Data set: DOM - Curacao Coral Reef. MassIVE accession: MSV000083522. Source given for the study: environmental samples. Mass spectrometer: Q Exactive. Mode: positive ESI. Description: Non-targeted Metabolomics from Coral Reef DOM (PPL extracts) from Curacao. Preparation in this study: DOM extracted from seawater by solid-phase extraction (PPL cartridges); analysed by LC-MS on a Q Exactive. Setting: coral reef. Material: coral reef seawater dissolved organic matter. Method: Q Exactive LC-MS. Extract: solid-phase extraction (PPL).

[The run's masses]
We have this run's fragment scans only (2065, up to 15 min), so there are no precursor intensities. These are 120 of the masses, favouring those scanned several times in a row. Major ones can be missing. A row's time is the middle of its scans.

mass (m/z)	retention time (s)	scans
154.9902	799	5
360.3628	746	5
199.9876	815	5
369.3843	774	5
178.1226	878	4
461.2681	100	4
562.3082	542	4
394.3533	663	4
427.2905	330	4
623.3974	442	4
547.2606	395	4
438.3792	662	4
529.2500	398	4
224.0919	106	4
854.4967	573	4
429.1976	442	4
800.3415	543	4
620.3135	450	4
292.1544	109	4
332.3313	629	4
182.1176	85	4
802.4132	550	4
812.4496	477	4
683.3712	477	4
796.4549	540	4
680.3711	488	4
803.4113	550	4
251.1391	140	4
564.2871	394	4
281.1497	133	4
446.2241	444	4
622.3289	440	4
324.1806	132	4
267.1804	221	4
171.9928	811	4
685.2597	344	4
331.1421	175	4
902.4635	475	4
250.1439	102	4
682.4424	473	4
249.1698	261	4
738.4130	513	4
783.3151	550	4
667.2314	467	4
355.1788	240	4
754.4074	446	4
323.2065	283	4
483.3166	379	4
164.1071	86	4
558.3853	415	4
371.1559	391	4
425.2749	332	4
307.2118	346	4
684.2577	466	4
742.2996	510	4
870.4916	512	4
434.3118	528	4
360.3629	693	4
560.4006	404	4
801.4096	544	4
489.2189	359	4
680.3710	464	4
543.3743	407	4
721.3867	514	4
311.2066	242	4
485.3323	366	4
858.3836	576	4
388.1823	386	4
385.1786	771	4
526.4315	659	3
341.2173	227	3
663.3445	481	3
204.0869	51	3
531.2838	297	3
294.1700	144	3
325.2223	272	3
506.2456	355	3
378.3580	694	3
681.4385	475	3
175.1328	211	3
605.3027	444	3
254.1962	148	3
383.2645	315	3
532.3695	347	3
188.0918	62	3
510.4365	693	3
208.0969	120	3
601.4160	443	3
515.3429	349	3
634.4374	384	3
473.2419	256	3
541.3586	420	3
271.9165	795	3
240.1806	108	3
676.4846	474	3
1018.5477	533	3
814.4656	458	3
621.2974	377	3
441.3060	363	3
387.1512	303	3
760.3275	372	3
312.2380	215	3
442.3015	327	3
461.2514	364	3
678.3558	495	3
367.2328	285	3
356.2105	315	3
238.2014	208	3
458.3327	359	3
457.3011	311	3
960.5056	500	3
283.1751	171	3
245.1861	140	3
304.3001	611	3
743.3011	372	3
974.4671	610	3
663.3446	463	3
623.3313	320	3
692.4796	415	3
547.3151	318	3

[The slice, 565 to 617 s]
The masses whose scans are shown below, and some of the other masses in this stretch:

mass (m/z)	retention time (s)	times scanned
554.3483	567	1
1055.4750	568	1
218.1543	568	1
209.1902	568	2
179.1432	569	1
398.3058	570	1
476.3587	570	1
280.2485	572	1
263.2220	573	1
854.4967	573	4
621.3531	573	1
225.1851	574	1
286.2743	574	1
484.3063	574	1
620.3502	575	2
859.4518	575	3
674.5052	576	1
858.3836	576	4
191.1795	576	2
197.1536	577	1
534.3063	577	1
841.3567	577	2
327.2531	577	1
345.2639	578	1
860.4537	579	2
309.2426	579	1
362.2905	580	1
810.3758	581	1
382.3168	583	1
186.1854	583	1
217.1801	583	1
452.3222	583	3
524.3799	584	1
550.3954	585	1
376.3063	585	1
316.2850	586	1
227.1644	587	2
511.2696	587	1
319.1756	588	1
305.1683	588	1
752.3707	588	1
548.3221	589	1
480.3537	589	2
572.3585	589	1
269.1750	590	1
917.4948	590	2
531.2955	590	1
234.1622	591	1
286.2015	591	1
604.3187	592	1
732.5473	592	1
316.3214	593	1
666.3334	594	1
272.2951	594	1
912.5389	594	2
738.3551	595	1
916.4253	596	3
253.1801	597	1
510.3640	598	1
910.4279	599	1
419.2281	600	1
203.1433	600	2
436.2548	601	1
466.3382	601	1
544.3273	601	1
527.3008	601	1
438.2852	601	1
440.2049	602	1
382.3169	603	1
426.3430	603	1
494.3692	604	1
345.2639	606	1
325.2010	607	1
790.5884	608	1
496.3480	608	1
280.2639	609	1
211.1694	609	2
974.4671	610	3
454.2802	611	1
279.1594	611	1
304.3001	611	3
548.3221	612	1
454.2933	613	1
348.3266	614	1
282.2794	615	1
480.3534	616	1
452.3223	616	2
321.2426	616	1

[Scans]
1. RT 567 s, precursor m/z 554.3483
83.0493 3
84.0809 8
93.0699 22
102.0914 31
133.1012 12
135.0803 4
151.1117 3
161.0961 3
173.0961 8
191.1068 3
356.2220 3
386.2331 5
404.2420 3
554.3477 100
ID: Ion formula C33H48NO6+; adduct and structure open. Estimated probability 0.92.
Assigned peaks:
- m/z 554.3477 precursor
- m/z 404.2420 C23H34NO5+
- m/z 386.2331 C23H32NO4+
- m/z 356.2220 C22H30NO3+
- m/z 191.1068 C12H15O2+
- m/z 173.0961 C12H13O+
- m/z 161.0961 C11H13O+
- m/z 151.1117 C10H15O+
- m/z 135.0803 C9H11O+
- m/z 133.1012 C10H13+
- m/z 102.0914 C5H12NO+
- m/z 93.0699 C7H9+
- m/z 84.0809 C5H10N+
- m/z 83.0493 C5H7O+

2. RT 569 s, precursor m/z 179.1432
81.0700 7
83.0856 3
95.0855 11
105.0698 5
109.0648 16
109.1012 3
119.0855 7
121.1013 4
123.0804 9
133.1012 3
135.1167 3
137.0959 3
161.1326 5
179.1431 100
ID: Ion formula C12H19O+; adduct and structure open. Estimated probability 1.00.
Assigned peaks:
- m/z 179.1431 precursor
- m/z 161.1326 C12H17+ (H2O lost)
- m/z 137.0959 C9H13O+ (C3H6 lost)
- m/z 135.1167 C10H15+ (C2H4O lost)
- m/z 133.1012 C10H13+ (C2H6O lost)
- m/z 123.0804 C8H11O+ (C4H8 lost)
- m/z 121.1013 C9H13+ (C3H6O lost)
- m/z 119.0855 C9H11+ (C3H8O lost)
- m/z 109.1012 C8H13+ (C4H6O lost)
- m/z 109.0648 C7H9O+ (C5H10 lost)
- m/z 105.0698 C8H9+ (C4H10O lost)
- m/z 95.0855 C7H11+ (C5H8O lost)
- m/z 83.0856 C6H11+ (C6H8O lost)
- m/z 81.0700 C6H9+ (C6H10O lost)

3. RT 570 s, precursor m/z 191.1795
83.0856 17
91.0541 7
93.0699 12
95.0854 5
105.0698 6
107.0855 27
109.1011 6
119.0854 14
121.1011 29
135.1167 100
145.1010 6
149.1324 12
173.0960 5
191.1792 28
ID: Ion formula C14H23+; adduct and structure open. Estimated probability 1.00.
Assigned peaks:
- m/z 191.1792 precursor
- m/z 149.1324 C11H17+ (C3H6 lost)
- m/z 135.1167 C10H15+ (C4H8 lost)
- m/z 121.1011 C9H13+ (C5H10 lost)
- m/z 119.0854 C9H11+ (C5H12 lost)
- m/z 109.1011 C8H13+ (C6H10 lost)
- m/z 107.0855 C8H11+ (C6H12 lost)
- m/z 105.0698 C8H9+ (C6H14 lost)
- m/z 95.0854 C7H11+ (C7H12 lost)
- m/z 93.0699 C7H9+ (C7H14 lost)
- m/z 91.0541 C7H7+
- m/z 83.0856 C6H11+

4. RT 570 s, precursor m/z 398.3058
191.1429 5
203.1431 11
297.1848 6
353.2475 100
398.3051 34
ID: Ion formula C26H40NO2+; adduct and structure open. Estimated probability 0.99.
Assigned peaks:
- m/z 398.3051 precursor
- m/z 353.2475 C24H33O2+ (C2H7N lost)
- m/z 297.1848 C20H25O2+
- m/z 203.1431 C14H19O+
- m/z 191.1429 C13H19O+

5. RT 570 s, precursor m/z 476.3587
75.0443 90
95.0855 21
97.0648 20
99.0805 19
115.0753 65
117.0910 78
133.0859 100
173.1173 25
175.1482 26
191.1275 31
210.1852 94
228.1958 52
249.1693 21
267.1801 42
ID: Ion formula C25H50NO7+; adduct and structure open. Estimated probability 0.95.
Assigned peaks:
- m/z 267.1801 C12H27O6+
- m/z 249.1693 C12H25O5+
- m/z 228.1958 C13H26NO2+
- m/z 210.1852 C13H24NO+
- m/z 191.1275 C9H19O4+
- m/z 175.1482 C13H19+
- m/z 173.1173 C9H17O3+
- m/z 117.0910 C6H13O2+
- m/z 115.0753 C6H11O2+
- m/z 99.0805 C6H11O+
- m/z 97.0648 C6H9O+
- m/z 95.0855 C7H11+
- m/z 75.0443 C3H7O2+

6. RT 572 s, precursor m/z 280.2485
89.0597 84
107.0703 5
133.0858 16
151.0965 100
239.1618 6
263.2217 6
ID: C14H34NO4+; most likely C14H30O4 as [M+NH4]+. No structure assigned. Estimated probability 0.99. Class: Organooxygen compounds.
Assigned peaks:
- m/z 263.2217 C14H31O4+ (NH3 lost)
- m/z 151.0965 C6H15O4+
- m/z 107.0703 C4H11O3+
Structure candidates for C14H30O4 [M+NH4]+, most likely first:
- 2-[2-(2-octoxyethoxy)ethoxy]ethanol, CCCCCCCCOCCOCCOCCO: 43%
- other: 57%

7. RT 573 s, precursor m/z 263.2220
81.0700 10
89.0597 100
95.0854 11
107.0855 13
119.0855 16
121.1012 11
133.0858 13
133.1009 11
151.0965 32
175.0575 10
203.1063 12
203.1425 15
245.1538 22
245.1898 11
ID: Comes out with scan 6, and together they fit one molecule, C14H30O4, as [M+NH4]+ there and [M+H]+ here. Tentatively 2-[2-(2-octoxyethoxy)ethoxy]ethanol, CCCCCCCCOCCOCCOCCO or a related isomer (C14H30O4, [M+H]+). Estimated probability 0.50. Class: Organooxygen compounds.
Assigned peaks:
- m/z 151.0965 C6H15O4+
- m/z 133.1009 C10H13+
- m/z 121.1012 C9H13+
- m/z 119.0855 C9H11+
- m/z 107.0855 C8H11+
- m/z 95.0854 C7H11+
- m/z 81.0700 C6H9+
Structure candidates for C14H30O4 [M+H]+, most likely first:
- 2-[2-(2-octoxyethoxy)ethoxy]ethanol, CCCCCCCCOCCOCCOCCO: 19%
- other: 81%

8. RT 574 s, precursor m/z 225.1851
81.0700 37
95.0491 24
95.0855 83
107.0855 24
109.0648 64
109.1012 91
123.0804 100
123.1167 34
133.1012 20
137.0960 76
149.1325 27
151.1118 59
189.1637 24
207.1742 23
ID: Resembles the [M+H-H2O]+ spectrum of 12-Hydroxy lauric acid (O=C(O)CCCCCCCCCCCO, m/z 199.1693); the precursor differs by +C2H2. Ion formula C14H25O2+. Most simply C2H2 more (two carbons and a double bond), position undetermined. Treat the relationship as a lead only.
Assigned peaks:
- m/z 207.1742 C14H23O+ (H2O lost)
- m/z 189.1637 C14H21+ (2 H2O lost)
- m/z 151.1118 C10H15O+ (C4H10O lost)
- m/z 149.1325 C11H17+ (C3H8O2 lost)
- m/z 137.0960 C9H13O+ (C5H12O lost)
- m/z 123.1167 C9H15+
- m/z 123.0804 C8H11O+
- m/z 109.1012 C8H13+
- m/z 109.0648 C7H9O+
- m/z 107.0855 C8H11+
- m/z 95.0855 C7H11+
- m/z 95.0491 C6H7O+
- m/z 81.0700 C6H9+

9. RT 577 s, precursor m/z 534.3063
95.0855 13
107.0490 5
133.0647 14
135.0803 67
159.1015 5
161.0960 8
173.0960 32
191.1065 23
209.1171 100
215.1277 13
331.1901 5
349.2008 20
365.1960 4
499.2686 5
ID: C29H44NO8+; most likely C29H40O8 as [M+NH4]+. No structure assigned. Estimated probability 1.00. Class: Benzene and substituted derivatives.
Assigned peaks:
- m/z 499.2686 C29H39O7+ (H2O + NH3 lost)
- m/z 365.1960 C20H29O6+
- m/z 349.2008 C20H29O5+
- m/z 331.1901 C20H27O4+
- m/z 215.1277 C11H19O4+
- m/z 209.1171 C12H17O3+
- m/z 191.1065 C12H15O2+
- m/z 173.0960 C12H13O+
- m/z 161.0960 C11H13O+
- m/z 159.1015 C8H15O3+
- m/z 135.0803 C9H11O+
- m/z 133.0647 C9H9O+
- m/z 107.0490 C7H7O+
- m/z 95.0855 C7H11+

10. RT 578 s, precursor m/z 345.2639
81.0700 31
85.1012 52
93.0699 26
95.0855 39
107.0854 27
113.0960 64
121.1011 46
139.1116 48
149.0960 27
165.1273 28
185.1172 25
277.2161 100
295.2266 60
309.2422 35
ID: A weak lead: FA 18:1;O3 methyl ester, C19H36O5, [M+H]+. Estimated probability 0.54.
Assigned peaks:
- m/z 309.2422 C19H33O3+ (2 H2O lost)
- m/z 295.2266 C18H31O3+
- m/z 277.2161 C18H29O2+
- m/z 185.1172 C10H17O3+
- m/z 165.1273 C11H17O+
- m/z 149.0960 C10H13O+
- m/z 139.1116 C9H15O+
- m/z 121.1011 C9H13+
- m/z 113.0960 C7H13O+
- m/z 107.0854 C8H11+
- m/z 95.0855 C7H11+
- m/z 93.0699 C7H9+
- m/z 85.1012 C6H13+
- m/z 81.0700 C6H9+

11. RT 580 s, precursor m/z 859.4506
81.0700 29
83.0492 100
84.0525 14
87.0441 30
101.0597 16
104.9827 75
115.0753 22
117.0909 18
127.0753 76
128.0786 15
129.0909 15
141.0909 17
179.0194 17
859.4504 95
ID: Small ions: 141.0909 C8H13O2+, 129.0909 C7H13O2+, 127.0753 C7H11O2+, 117.0909 C6H13O2+, 115.0753 C6H11O2+, 101.0597 C5H9O2+, 87.0441 C4H7O2+, 83.0492 C5H7O+, 81.0700 C6H9+. No confident formula. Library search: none.

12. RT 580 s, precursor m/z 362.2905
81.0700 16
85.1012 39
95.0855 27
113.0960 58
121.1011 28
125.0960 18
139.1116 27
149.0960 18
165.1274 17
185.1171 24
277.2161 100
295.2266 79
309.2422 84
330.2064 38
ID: Comes out with scan 10, and together they fit one molecule, C19H36O5, as [M+H]+ there and [M+NH4]+ here. A weak lead: FA 18:1;O3 methyl ester, C19H36O5, [M+NH4]+. Estimated probability 0.56.
Assigned peaks:
- m/z 309.2422 C19H33O3+ (2 H2O + NH3 lost)
- m/z 295.2266 C18H31O3+
- m/z 277.2161 C18H29O2+
- m/z 185.1171 C10H17O3+
- m/z 165.1274 C11H17O+
- m/z 149.0960 C10H13O+
- m/z 139.1116 C9H15O+
- m/z 125.0960 C8H13O+
- m/z 121.1011 C9H13+
- m/z 113.0960 C7H13O+
- m/z 95.0855 C7H11+
- m/z 85.1012 C6H13+
- m/z 81.0700 C6H9+

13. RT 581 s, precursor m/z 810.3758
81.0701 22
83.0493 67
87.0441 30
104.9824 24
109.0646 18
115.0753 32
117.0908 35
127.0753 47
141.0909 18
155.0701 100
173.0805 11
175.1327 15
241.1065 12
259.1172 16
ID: Likely CC(O)CC(=O)OC(C)CC(=O)OC(C)CC(=O)OC(C)CC(=O)OC(C)CC(=O)OC(C)CC(=O)OC(C)CC(=O)OC(C)CC(=O)OC(C)CC(=O)O (C36H56O19, [M+NH4]+). Estimated probability 0.71. Class: Carboxylic acids and derivatives. This scan alone may not settle the call.
Assigned peaks:
- m/z 259.1172 C12H19O6+
- m/z 241.1065 C12H17O5+
- m/z 175.1327 C9H19O3+
- m/z 173.0805 C8H13O4+
- m/z 155.0701 C8H11O3+
- m/z 141.0909 C8H13O2+
- m/z 127.0753 C7H11O2+
- m/z 117.0908 C6H13O2+
- m/z 115.0753 C6H11O2+
- m/z 109.0646 C7H9O+
- m/z 104.9824 C2HO5+
- m/z 87.0441 C4H7O2+
- m/z 83.0493 C5H7O+
- m/z 81.0701 C6H9+
Structure candidates for C36H56O19 [M+NH4]+, most likely first:
- CC(O)CC(=O)OC(C)CC(=O)OC(C)CC(=O)OC(C)CC(=O)OC(C)CC(=O)OC(C)CC(=O)OC(C)CC(=O)OC(C)CC(=O)OC(C)CC(=O)O: 71%
- other: 29%

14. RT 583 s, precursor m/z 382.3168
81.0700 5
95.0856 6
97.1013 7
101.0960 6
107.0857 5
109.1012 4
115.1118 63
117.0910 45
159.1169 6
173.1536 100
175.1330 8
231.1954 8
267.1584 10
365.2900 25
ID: C19H44NO6+; most likely C19H40O6 as [M+NH4]+. No structure assigned. Estimated probability 0.97. Class: Organooxygen compounds.
Assigned peaks:
- m/z 365.2900 C19H41O6+ (NH3 lost)
- m/z 175.1330 C9H19O3+
- m/z 173.1536 C10H21O2+
- m/z 159.1169 C12H15+
- m/z 117.0910 C6H13O2+
- m/z 115.1118 C7H15O+
- m/z 109.1012 C8H13+
- m/z 107.0857 C8H11+
- m/z 101.0960 C6H13O+
- m/z 97.1013 C7H13+
- m/z 95.0856 C7H11+
- m/z 81.0700 C6H9+
Structure candidates for C19H40O6 [M+NH4]+, most likely first:
- 5,8,11,14-tetramethyl-4,7,10,13,16-pentaoxaicosan-2-ol, CCCCOCC(C)OCC(C)OCC(C)OCC(C)OCC(C)O: 7%
- CCCCOC(C)COC(C)COC(C)COC(C)COC(C)CO: 4%
- other: 89%

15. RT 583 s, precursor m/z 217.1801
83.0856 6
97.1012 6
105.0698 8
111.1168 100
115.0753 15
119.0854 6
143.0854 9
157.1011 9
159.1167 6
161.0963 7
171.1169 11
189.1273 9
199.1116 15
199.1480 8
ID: C12H25O3+; most likely C12H24O3 as [M+H]+. No structure assigned. Estimated probability 0.98.
Assigned peaks:
- m/z 119.0854 C9H11+
- m/z 115.0753 C6H11O2+
- m/z 111.1168 C8H15+
- m/z 105.0698 C8H9+
- m/z 97.1012 C7H13+
- m/z 83.0856 C6H11+

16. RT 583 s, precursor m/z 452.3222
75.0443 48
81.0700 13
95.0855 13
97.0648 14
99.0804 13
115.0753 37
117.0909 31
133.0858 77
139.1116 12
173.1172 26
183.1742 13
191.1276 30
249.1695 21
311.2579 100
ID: C22H46NO8+; most likely C22H42O8 as [M+NH4]+. No structure assigned. Estimated probability 0.88.
Assigned peaks:
- m/z 311.2579 C19H35O3+
- m/z 249.1695 C12H25O5+
- m/z 191.1276 C9H19O4+
- m/z 183.1742 C12H23O+
- m/z 173.1172 C9H17O3+
- m/z 139.1116 C9H15O+
- m/z 133.0858 C6H13O3+
- m/z 117.0909 C6H13O2+
- m/z 115.0753 C6H11O2+
- m/z 99.0804 C6H11O+
- m/z 97.0648 C6H9O+
- m/z 95.0855 C7H11+
- m/z 81.0700 C6H9+
- m/z 75.0443 C3H7O2+

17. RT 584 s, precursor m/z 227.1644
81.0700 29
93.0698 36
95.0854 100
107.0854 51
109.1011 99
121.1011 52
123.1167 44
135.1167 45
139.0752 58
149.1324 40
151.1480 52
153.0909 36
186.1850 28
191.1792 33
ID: C13H23O3+; most likely C13H22O3 as [M+H]+. No structure assigned. Estimated probability 0.83.
Assigned peaks:
- m/z 153.0909 C9H13O2+ (C4H10O lost)
- m/z 151.1480 C11H19+ (C2H4O3 lost)
- m/z 149.1324 C11H17+ (C2H6O3 lost)
- m/z 139.0752 C8H11O2+ (C5H12O lost)
- m/z 135.1167 C10H15+ (C3H8O3 lost)
- m/z 123.1167 C9H15+
- m/z 121.1011 C9H13+
- m/z 109.1011 C8H13+
- m/z 107.0854 C8H11+
- m/z 95.0854 C7H11+
- m/z 93.0698 C7H9+
- m/z 81.0700 C6H9+

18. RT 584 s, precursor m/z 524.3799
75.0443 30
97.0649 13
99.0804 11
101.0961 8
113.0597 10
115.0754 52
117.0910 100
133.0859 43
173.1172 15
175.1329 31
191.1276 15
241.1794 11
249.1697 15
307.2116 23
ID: C26H54NO9+; most likely C26H50O9 as [M+NH4]+. No structure assigned. Estimated probability 0.90.
Assigned peaks:
- m/z 307.2116 C15H31O6+
- m/z 249.1697 C12H25O5+
- m/z 241.1794 C14H25O3+
- m/z 191.1276 C9H19O4+
- m/z 175.1329 C9H19O3+
- m/z 173.1172 C9H17O3+
- m/z 133.0859 C6H13O3+
- m/z 117.0910 C6H13O2+
- m/z 115.0754 C6H11O2+
- m/z 113.0597 C6H9O2+
- m/z 101.0961 C6H13O+
- m/z 99.0804 C6H11O+
- m/z 97.0649 C6H9O+
- m/z 75.0443 C3H7O2+

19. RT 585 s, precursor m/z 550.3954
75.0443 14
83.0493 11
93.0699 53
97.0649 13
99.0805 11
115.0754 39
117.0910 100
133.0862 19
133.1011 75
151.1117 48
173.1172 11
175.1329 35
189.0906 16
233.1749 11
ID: C28H56NO9+; most likely C28H52O9 as [M+NH4]+. No structure assigned. Estimated probability 0.92.
Assigned peaks:
- m/z 233.1749 C12H25O4+
- m/z 189.0906 C12H13O2+
- m/z 175.1329 C9H19O3+
- m/z 173.1172 C9H17O3+
- m/z 151.1117 C10H15O+
- m/z 133.1011 C10H13+
- m/z 133.0862 C6H13O3+
- m/z 117.0910 C6H13O2+
- m/z 115.0754 C6H11O2+
- m/z 99.0805 C6H11O+
- m/z 97.0649 C6H9O+
- m/z 93.0699 C7H9+
- m/z 83.0493 C5H7O+
- m/z 75.0443 C3H7O2+

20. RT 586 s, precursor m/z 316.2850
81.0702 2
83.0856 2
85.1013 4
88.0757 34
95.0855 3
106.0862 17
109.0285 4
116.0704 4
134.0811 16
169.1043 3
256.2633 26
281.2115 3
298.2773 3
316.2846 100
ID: Ion formula C18H38NO3+; adduct and structure open. Estimated probability 1.00.
Assigned peaks:
- m/z 316.2846 precursor
- m/z 256.2633 C16H34NO+ (C2H4O2 lost)
- m/z 134.0811 C5H12NO3+
- m/z 116.0704 C5H10NO2+
- m/z 106.0862 C4H12NO2+
- m/z 95.0855 C7H11+
- m/z 88.0757 C4H10NO+
- m/z 85.1013 C6H13+
- m/z 83.0856 C6H11+
- m/z 81.0702 C6H9+

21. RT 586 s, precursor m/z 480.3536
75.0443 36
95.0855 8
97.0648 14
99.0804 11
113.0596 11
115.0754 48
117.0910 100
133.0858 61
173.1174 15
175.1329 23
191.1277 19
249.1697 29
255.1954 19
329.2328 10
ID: Ion formula probably C24H50NO8+. Estimated probability 0.64.
Assigned peaks:
- m/z 255.1954 C15H27O3+
- m/z 249.1697 C12H25O5+
- m/z 191.1277 C9H19O4+
- m/z 175.1329 C9H19O3+
- m/z 173.1174 C9H17O3+
- m/z 133.0858 C6H13O3+
- m/z 117.0910 C6H13O2+
- m/z 115.0754 C6H11O2+
- m/z 113.0596 C6H9O2+
- m/z 99.0804 C6H11O+
- m/z 97.0648 C6H9O+
- m/z 95.0855 C7H11+
- m/z 75.0443 C3H7O2+

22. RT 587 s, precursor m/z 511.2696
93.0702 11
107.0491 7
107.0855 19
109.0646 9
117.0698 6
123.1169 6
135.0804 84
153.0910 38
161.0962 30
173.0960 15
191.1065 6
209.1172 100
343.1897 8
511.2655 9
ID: Ion formula probably C30H39O7+. Estimated probability 0.57.
Assigned peaks:
- m/z 511.2655 precursor
- m/z 343.1897 C21H27O4+
- m/z 209.1172 C12H17O3+
- m/z 191.1065 C12H15O2+
- m/z 173.0960 C12H13O+
- m/z 161.0962 C11H13O+
- m/z 153.0910 C9H13O2+
- m/z 135.0804 C9H11O+
- m/z 123.1169 C9H15+
- m/z 117.0698 C9H9+
- m/z 109.0646 C7H9O+
- m/z 107.0855 C8H11+
- m/z 107.0491 C7H7O+
- m/z 93.0702 C7H9+

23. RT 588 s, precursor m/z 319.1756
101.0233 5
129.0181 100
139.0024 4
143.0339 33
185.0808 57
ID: C15H27O7+; most likely C15H26O7 as [M+H]+. No structure assigned. Estimated probability 0.99. Class: Carboxylic acids and derivatives.
Assigned peaks:
- m/z 185.0808 C9H13O4+
- m/z 143.0339 C6H7O4+
- m/z 129.0181 C5H5O4+
- m/z 101.0233 C4H5O3+
Structure candidates for C15H26O7 [M+H]+, most likely first:
- CCCCOC(=O)CC(O)(CC(=O)OCCCC)C(=O)OC (in silico): 12%
- CCCCOC(=O)CC(O)(CC(=O)OC)C(=O)OCCCC (in silico): 7%
- CCCCOC(CC(=O)OC)(CC(=O)OCCC)C(=O)OC: 3%
- other: 78%

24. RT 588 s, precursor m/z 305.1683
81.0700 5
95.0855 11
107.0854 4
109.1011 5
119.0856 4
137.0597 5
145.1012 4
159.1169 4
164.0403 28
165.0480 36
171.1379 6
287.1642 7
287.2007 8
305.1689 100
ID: Small ions: 159.1169 C12H15+, 145.1012 C11H13+, 119.0856 C9H11+, 109.1011 C8H13+, 107.0854 C8H11+, 95.0855 C7H11+, 81.0700 C6H9+. Tentative formulas, best first: C17H25N2OS+ 0.10. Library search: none.

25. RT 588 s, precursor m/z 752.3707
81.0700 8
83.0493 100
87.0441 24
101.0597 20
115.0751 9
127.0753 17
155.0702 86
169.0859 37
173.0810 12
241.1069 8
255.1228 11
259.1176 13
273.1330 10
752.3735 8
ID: C34H58NO17+; most likely C34H54O17 as [M+NH4]+. No structure assigned. Estimated probability 0.92. Class: Carboxylic acids and derivatives.
Assigned peaks:
- m/z 752.3735 precursor
- m/z 273.1330 C13H21O6+
- m/z 259.1176 C12H19O6+
- m/z 255.1228 C13H19O5+
- m/z 241.1069 C12H17O5+
- m/z 173.0810 C8H13O4+
- m/z 169.0859 C9H13O3+
- m/z 155.0702 C8H11O3+
- m/z 127.0753 C7H11O2+
- m/z 115.0751 C6H11O2+
- m/z 101.0597 C5H9O2+
- m/z 87.0441 C4H7O2+
- m/z 83.0493 C5H7O+
- m/z 81.0700 C6H9+
Structure candidates for C34H54O17 [M+NH4]+, most likely first:
- CCOC(=O)CC(C)OC(=O)CC(C)OC(=O)CC(C)OC(=O)CC(C)OC(=O)CC(C)OC(=O)CC(C)OC(=O)CC(C)OC(=O)CC(C)O (in silico): 10%
- other: 90%

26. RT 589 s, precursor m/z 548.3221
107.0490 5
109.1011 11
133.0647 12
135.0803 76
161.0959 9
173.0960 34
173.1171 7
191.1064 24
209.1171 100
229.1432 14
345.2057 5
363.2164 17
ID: C30H46NO8+; most likely C30H42O8 as [M+NH4]+. No structure assigned. Estimated probability 0.99. Class: Benzene and substituted derivatives.
Assigned peaks:
- m/z 363.2164 C21H31O5+
- m/z 345.2057 C21H29O4+
- m/z 229.1432 C12H21O4+
- m/z 209.1171 C12H17O3+
- m/z 191.1064 C12H15O2+
- m/z 173.1171 C9H17O3+
- m/z 173.0960 C12H13O+
- m/z 161.0959 C11H13O+
- m/z 135.0803 C9H11O+
- m/z 133.0647 C9H9O+
- m/z 109.1011 C8H13+
- m/z 107.0490 C7H7O+

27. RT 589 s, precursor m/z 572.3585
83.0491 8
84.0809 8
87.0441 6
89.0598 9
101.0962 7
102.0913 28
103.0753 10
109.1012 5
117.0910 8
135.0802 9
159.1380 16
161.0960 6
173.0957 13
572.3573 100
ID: Ion formula probably C33H50NO7+. Estimated probability 0.72.
Assigned peaks:
- m/z 572.3573 precursor
- m/z 173.0957 C12H13O+
- m/z 161.0960 C11H13O+
- m/z 159.1380 C9H19O2+
- m/z 135.0802 C9H11O+
- m/z 117.0910 C6H13O2+
- m/z 109.1012 C8H13+
- m/z 103.0753 C5H11O2+
- m/z 102.0913 C5H12NO+
- m/z 101.0962 C6H13O+
- m/z 87.0441 C4H7O2+
- m/z 84.0809 C5H10N+
- m/z 83.0491 C5H7O+

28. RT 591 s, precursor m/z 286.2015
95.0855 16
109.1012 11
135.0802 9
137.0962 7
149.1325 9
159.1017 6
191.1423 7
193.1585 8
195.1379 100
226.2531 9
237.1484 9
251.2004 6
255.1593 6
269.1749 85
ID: Ion formula C15H28NO4+; adduct and structure open. Estimated probability 1.00.
Assigned peaks:
- m/z 269.1749 C15H25O4+ (NH3 lost)
- m/z 255.1593 C14H23O4+ (CH5N lost)
- m/z 237.1484 C14H21O3+
- m/z 195.1379 C12H19O2+ (C3H9NO2 lost)
- m/z 193.1585 C13H21O+ (C2H7NO3 lost)
- m/z 191.1423 C13H19O+
- m/z 159.1017 C8H15O3+
- m/z 149.1325 C11H17+
- m/z 137.0962 C9H13O+
- m/z 135.0802 C9H11O+
- m/z 109.1012 C8H13+
- m/z 95.0855 C7H11+

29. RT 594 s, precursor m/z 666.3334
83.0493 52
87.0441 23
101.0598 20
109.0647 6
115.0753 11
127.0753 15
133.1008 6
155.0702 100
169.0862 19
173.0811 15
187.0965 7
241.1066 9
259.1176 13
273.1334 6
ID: C30H52NO15+; most likely C30H48O15 as [M+NH4]+. No structure assigned. Estimated probability 0.96. Class: Carboxylic acids and derivatives.
Assigned peaks:
- m/z 273.1334 C13H21O6+
- m/z 259.1176 C12H19O6+
- m/z 241.1066 C12H17O5+
- m/z 187.0965 C9H15O4+
- m/z 173.0811 C8H13O4+
- m/z 169.0862 C9H13O3+
- m/z 155.0702 C8H11O3+
- m/z 133.1008 C10H13+
- m/z 127.0753 C7H11O2+
- m/z 115.0753 C6H11O2+
- m/z 109.0647 C7H9O+
- m/z 101.0598 C5H9O2+
- m/z 87.0441 C4H7O2+
- m/z 83.0493 C5H7O+

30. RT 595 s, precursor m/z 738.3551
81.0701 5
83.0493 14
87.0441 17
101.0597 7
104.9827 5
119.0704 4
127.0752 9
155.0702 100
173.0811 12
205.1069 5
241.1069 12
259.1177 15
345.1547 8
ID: C33H56NO17+; most likely C33H52O17 as [M+NH4]+. No structure assigned. Estimated probability 0.95. Class: Carboxylic acids and derivatives.
Assigned peaks:
- m/z 345.1547 C16H25O8+
- m/z 259.1177 C12H19O6+
- m/z 241.1069 C12H17O5+
- m/z 205.1069 C9H17O5+
- m/z 173.0811 C8H13O4+
- m/z 155.0702 C8H11O3+
- m/z 127.0752 C7H11O2+
- m/z 119.0704 C5H11O3+
- m/z 104.9827 C2HO5+
- m/z 101.0597 C5H9O2+
- m/z 87.0441 C4H7O2+
- m/z 83.0493 C5H7O+
- m/z 81.0701 C6H9+
Structure candidates for C33H52O17 [M+NH4]+, most likely first:
- COC(=O)CC(C)OC(=O)CC(C)OC(=O)CC(C)OC(=O)CC(C)OC(=O)CC(C)OC(=O)CC(C)OC(=O)CC(C)OC(=O)CC(C)O (in silico): 19%
- other: 81%

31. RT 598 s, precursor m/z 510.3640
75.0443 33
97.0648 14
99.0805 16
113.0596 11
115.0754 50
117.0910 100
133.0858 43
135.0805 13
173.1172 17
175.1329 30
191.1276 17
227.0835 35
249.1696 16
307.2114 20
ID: C25H52NO9+; most likely C25H48O9 as [M+NH4]+. No structure assigned. Estimated probability 0.96.
Assigned peaks:
- m/z 307.2114 C15H31O6+
- m/z 249.1696 C12H25O5+
- m/z 191.1276 C9H19O4+
- m/z 175.1329 C9H19O3+
- m/z 173.1172 C9H17O3+
- m/z 135.0805 C9H11O+
- m/z 133.0858 C6H13O3+
- m/z 117.0910 C6H13O2+
- m/z 115.0754 C6H11O2+
- m/z 113.0596 C6H9O2+
- m/z 99.0805 C6H11O+
- m/z 97.0648 C6H9O+
- m/z 75.0443 C3H7O2+

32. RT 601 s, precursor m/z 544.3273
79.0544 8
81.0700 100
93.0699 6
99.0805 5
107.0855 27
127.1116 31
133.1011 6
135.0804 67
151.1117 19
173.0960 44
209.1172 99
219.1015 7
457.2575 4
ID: C31H46NO7+; most likely C31H42O7 as [M+NH4]+. No structure assigned. Estimated probability 0.95.
Assigned peaks:
- m/z 457.2575 C27H37O6+ (C4H9NO lost)
- m/z 219.1015 C13H15O3+
- m/z 209.1172 C12H17O3+
- m/z 173.0960 C12H13O+
- m/z 151.1117 C10H15O+
- m/z 135.0804 C9H11O+
- m/z 133.1011 C10H13+
- m/z 127.1116 C8H15O+
- m/z 107.0855 C8H11+
- m/z 99.0805 C6H11O+
- m/z 93.0699 C7H9+
- m/z 81.0700 C6H9+
- m/z 79.0544 C6H7+

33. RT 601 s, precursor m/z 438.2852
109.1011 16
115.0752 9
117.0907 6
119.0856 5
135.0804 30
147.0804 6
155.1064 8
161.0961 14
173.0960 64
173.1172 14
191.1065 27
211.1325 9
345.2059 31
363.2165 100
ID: Ion formula C24H40NO6+; adduct and structure open. Estimated probability 0.99.
Assigned peaks:
- m/z 363.2165 C21H31O5+ (C3H9NO lost)
- m/z 345.2059 C21H29O4+
- m/z 211.1325 C12H19O3+
- m/z 191.1065 C12H15O2+
- m/z 173.1172 C9H17O3+
- m/z 173.0960 C12H13O+
- m/z 161.0961 C11H13O+
- m/z 155.1064 C9H15O2+
- m/z 147.0804 C10H11O+
- m/z 135.0804 C9H11O+
- m/z 119.0856 C9H11+
- m/z 117.0907 C6H13O2+
- m/z 115.0752 C6H11O2+
- m/z 109.1011 C8H13+

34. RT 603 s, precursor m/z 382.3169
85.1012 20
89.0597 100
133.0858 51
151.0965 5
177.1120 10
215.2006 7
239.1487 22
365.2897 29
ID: C19H44NO6+; most likely C19H40O6 as [M+NH4]+. No structure assigned. Estimated probability 0.99. Class: Organooxygen compounds.
Assigned peaks:
- m/z 365.2897 C19H41O6+ (NH3 lost)
- m/z 239.1487 C10H23O6+
- m/z 177.1120 C8H17O4+
- m/z 151.0965 C6H15O4+
- m/z 133.0858 C6H13O3+
- m/z 89.0597 C4H9O2+
- m/z 85.1012 C6H13+

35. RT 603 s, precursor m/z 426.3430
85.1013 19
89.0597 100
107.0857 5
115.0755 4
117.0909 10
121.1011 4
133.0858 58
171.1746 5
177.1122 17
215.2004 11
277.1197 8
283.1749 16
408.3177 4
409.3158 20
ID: C21H48NO7+; most likely C21H44O7 as [M+NH4]+. No structure assigned. Estimated probability 0.98. Class: Organooxygen compounds.
Assigned peaks:
- m/z 409.3158 C21H45O7+ (NH3 lost)
- m/z 283.1749 C12H27O7+
- m/z 215.2004 C13H27O2+
- m/z 177.1122 C8H17O4+
- m/z 171.1746 C11H23O+
- m/z 133.0858 C6H13O3+
- m/z 121.1011 C9H13+
- m/z 117.0909 C6H13O2+
- m/z 115.0755 C6H11O2+
- m/z 107.0857 C8H11+
- m/z 89.0597 C4H9O2+
- m/z 85.1013 C6H13+
Structure candidates for C21H44O7 [M+NH4]+, most likely first:
- CCCCCCCCCOCCOCCOCCOCCOCCOCCO: 49%
- other: 51%

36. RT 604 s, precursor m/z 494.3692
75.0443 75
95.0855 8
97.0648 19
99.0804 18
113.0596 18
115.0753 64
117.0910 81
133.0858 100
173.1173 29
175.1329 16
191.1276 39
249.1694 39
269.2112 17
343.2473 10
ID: C25H52NO8+; most likely C25H48O8 as [M+NH4]+. No structure assigned. Estimated probability 0.95.
Assigned peaks:
- m/z 269.2112 C16H29O3+
- m/z 249.1694 C12H25O5+
- m/z 191.1276 C9H19O4+
- m/z 175.1329 C9H19O3+
- m/z 173.1173 C9H17O3+
- m/z 133.0858 C6H13O3+
- m/z 117.0910 C6H13O2+
- m/z 115.0753 C6H11O2+
- m/z 113.0596 C6H9O2+
- m/z 99.0804 C6H11O+
- m/z 97.0648 C6H9O+
- m/z 95.0855 C7H11+
- m/z 75.0443 C3H7O2+

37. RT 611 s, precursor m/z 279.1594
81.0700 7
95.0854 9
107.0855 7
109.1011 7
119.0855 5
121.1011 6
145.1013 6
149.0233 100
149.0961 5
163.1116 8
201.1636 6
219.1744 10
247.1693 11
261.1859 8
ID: C16H23O4+; most likely C16H22O4 as [M+H]+. No structure assigned. Estimated probability 1.00. Class: Benzene and substituted derivatives.
Assigned peaks:
- m/z 201.1636 C15H21+ (CH2O4 lost)
- m/z 163.1116 C11H15O+
- m/z 149.0961 C10H13O+
- m/z 149.0233 C8H5O3+
- m/z 145.1013 C11H13+
- m/z 121.1011 C9H13+
- m/z 119.0855 C9H11+
- m/z 109.1011 C8H13+
- m/z 107.0855 C8H11+
- m/z 95.0854 C7H11+
- m/z 81.0700 C6H9+

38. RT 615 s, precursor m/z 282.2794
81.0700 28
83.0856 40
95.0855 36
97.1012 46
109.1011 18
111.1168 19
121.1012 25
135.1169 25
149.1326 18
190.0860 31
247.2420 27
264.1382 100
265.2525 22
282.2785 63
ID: Ion formula C18H36NO+; adduct and structure open. Estimated probability 1.00.
Assigned peaks:
- m/z 282.2785 precursor
- m/z 265.2525 C18H33O+ (NH3 lost)
- m/z 247.2420 C18H31+ (H2O + NH3 lost)
- m/z 149.1326 C11H17+
- m/z 135.1169 C10H15+
- m/z 121.1012 C9H13+
- m/z 111.1168 C8H15+
- m/z 109.1011 C8H13+
- m/z 97.1012 C7H13+
- m/z 95.0855 C7H11+
- m/z 83.0856 C6H11+
- m/z 81.0700 C6H9+

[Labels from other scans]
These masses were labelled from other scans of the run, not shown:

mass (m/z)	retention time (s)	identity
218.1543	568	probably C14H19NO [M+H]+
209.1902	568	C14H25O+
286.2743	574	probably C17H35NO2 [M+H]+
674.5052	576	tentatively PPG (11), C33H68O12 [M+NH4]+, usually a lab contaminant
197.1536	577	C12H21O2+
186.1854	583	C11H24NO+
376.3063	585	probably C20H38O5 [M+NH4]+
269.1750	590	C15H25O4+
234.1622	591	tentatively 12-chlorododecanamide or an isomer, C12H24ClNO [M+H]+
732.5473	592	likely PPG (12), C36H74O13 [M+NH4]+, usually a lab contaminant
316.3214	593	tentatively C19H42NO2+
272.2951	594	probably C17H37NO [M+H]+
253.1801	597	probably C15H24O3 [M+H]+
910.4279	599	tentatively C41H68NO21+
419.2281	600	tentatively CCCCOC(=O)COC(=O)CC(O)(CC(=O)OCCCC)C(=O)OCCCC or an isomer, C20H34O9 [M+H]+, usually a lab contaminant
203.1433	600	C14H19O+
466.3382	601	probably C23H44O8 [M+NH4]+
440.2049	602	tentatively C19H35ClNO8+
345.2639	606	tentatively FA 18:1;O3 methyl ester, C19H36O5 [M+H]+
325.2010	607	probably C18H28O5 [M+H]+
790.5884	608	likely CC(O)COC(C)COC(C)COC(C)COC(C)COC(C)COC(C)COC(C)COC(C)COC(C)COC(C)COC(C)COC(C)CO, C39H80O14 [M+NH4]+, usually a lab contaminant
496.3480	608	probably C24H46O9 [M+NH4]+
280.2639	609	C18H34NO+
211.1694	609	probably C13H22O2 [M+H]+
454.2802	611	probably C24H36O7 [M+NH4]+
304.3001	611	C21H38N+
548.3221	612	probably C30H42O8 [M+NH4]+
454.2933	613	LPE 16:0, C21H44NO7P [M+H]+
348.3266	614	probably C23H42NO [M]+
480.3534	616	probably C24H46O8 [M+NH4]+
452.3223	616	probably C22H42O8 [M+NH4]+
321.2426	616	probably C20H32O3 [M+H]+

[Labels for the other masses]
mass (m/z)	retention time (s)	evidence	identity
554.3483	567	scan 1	C33H48NO6+
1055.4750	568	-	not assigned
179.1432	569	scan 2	C12H19O+
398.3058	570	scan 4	C26H40NO2+
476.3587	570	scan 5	C25H50NO7+
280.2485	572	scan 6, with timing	probably [M+NH4]+ of the molecule that gives 263.2220 (tentatively 2-[2-(2-octoxyethoxy)ethoxy]ethanol or an isomer), usually a lab contaminant
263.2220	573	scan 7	tentatively 2-[2-(2-octoxyethoxy)ethoxy]ethanol or an isomer, C14H30O4 [M+H]+, usually a lab contaminant
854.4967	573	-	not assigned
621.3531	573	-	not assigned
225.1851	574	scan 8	C14H25O2+
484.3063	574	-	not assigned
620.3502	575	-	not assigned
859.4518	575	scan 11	not assigned
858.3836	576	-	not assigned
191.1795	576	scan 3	C14H23+
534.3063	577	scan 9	probably C29H40O8 [M+NH4]+
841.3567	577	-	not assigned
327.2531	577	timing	probably [M+H-H2O]+ of the molecule that gives 345.2639 (tentatively FA 18:1;O3 methyl ester)
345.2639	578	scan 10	tentatively FA 18:1;O3 methyl ester, C19H36O5 [M+H]+
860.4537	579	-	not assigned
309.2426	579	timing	probably [M+H-2H2O]+ of the molecule that gives 345.2639 (tentatively FA 18:1;O3 methyl ester)
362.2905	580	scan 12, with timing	probably [M+NH4]+ of the molecule that gives 345.2639 (tentatively FA 18:1;O3 methyl ester)
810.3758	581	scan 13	likely CC(O)CC(=O)OC(C)CC(=O)OC(C)CC(=O)OC(C)CC(=O)OC(C)CC(=O)OC(C)CC(=O)OC(C)CC(=O)OC(C)CC(=O)OC(C)CC(=O)O, C36H56O19 [M+NH4]+, usually a lab contaminant
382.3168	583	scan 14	probably C19H40O6 [M+NH4]+
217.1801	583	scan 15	probably C12H24O3 [M+H]+
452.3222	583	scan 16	probably C22H42O8 [M+NH4]+
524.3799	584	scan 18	probably C26H50O9 [M+NH4]+
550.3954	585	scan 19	probably C28H52O9 [M+NH4]+
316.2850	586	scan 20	C18H38NO3+
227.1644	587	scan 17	probably C13H22O3 [M+H]+
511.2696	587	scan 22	tentatively C30H39O7+
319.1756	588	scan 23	probably C15H26O7 [M+H]+
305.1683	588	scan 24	not assigned
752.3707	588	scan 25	probably C34H54O17 [M+NH4]+
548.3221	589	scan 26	probably C30H42O8 [M+NH4]+
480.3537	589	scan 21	tentatively C24H50NO8+
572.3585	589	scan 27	tentatively C33H50NO7+
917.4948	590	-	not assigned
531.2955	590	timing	probably [M+H]+ of the molecule that gives 548.3221 (C30H42O8)
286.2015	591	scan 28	C15H28NO4+
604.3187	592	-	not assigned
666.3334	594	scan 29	probably C30H48O15 [M+NH4]+
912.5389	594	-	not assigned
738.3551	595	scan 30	probably C33H52O17 [M+NH4]+
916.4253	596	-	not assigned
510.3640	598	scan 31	probably C25H48O9 [M+NH4]+
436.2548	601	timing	probably [M+NH4]+ of the molecule that gives 419.2281 (C20H34O9), usually a lab contaminant
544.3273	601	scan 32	probably C31H42O7 [M+NH4]+
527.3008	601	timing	probably [M+H]+ of the molecule that gives 544.3273 (C31H42O7)
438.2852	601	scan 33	C24H40NO6+
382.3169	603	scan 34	probably C19H40O6 [M+NH4]+
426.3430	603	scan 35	probably C21H44O7 [M+NH4]+
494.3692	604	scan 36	probably C25H48O8 [M+NH4]+
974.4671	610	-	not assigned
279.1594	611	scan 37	probably C16H22O4 [M+H]+
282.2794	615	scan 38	C18H36NO+

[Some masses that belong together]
- At 573 s, 2 masses probably come from one molecule, tentatively 2-[2-(2-octoxyethoxy)ethoxy]ethanol or an isomer (C14H30O4), usually a lab contaminant: 263.2220 [M+H]+ and 280.2485 [M+NH4]+.
- At 578 s, 4 masses probably come from one molecule, tentatively FA 18:1;O3 methyl ester (C19H36O5): 345.2639 [M+H]+, 362.2905 [M+NH4]+, 327.2531 [M+H-H2O]+ and 309.2426 [M+H-2H2O]+.
- At 589 s, 2 masses probably come from one molecule, C30H42O8: 548.3221 [M+NH4]+ and 531.2955 [M+H]+.
- At 600 s, 2 masses probably come from one molecule, tentatively CCCCOC(=O)COC(=O)CC(O)(CC(=O)OCCCC)C(=O)OCCCC or an isomer (C20H34O9), usually a lab contaminant: 419.2281 [M+H]+ and 436.2548 [M+NH4]+.
- At 601 s, 2 masses probably come from one molecule, C31H42O7: 544.3273 [M+NH4]+ and 527.3008 [M+H]+.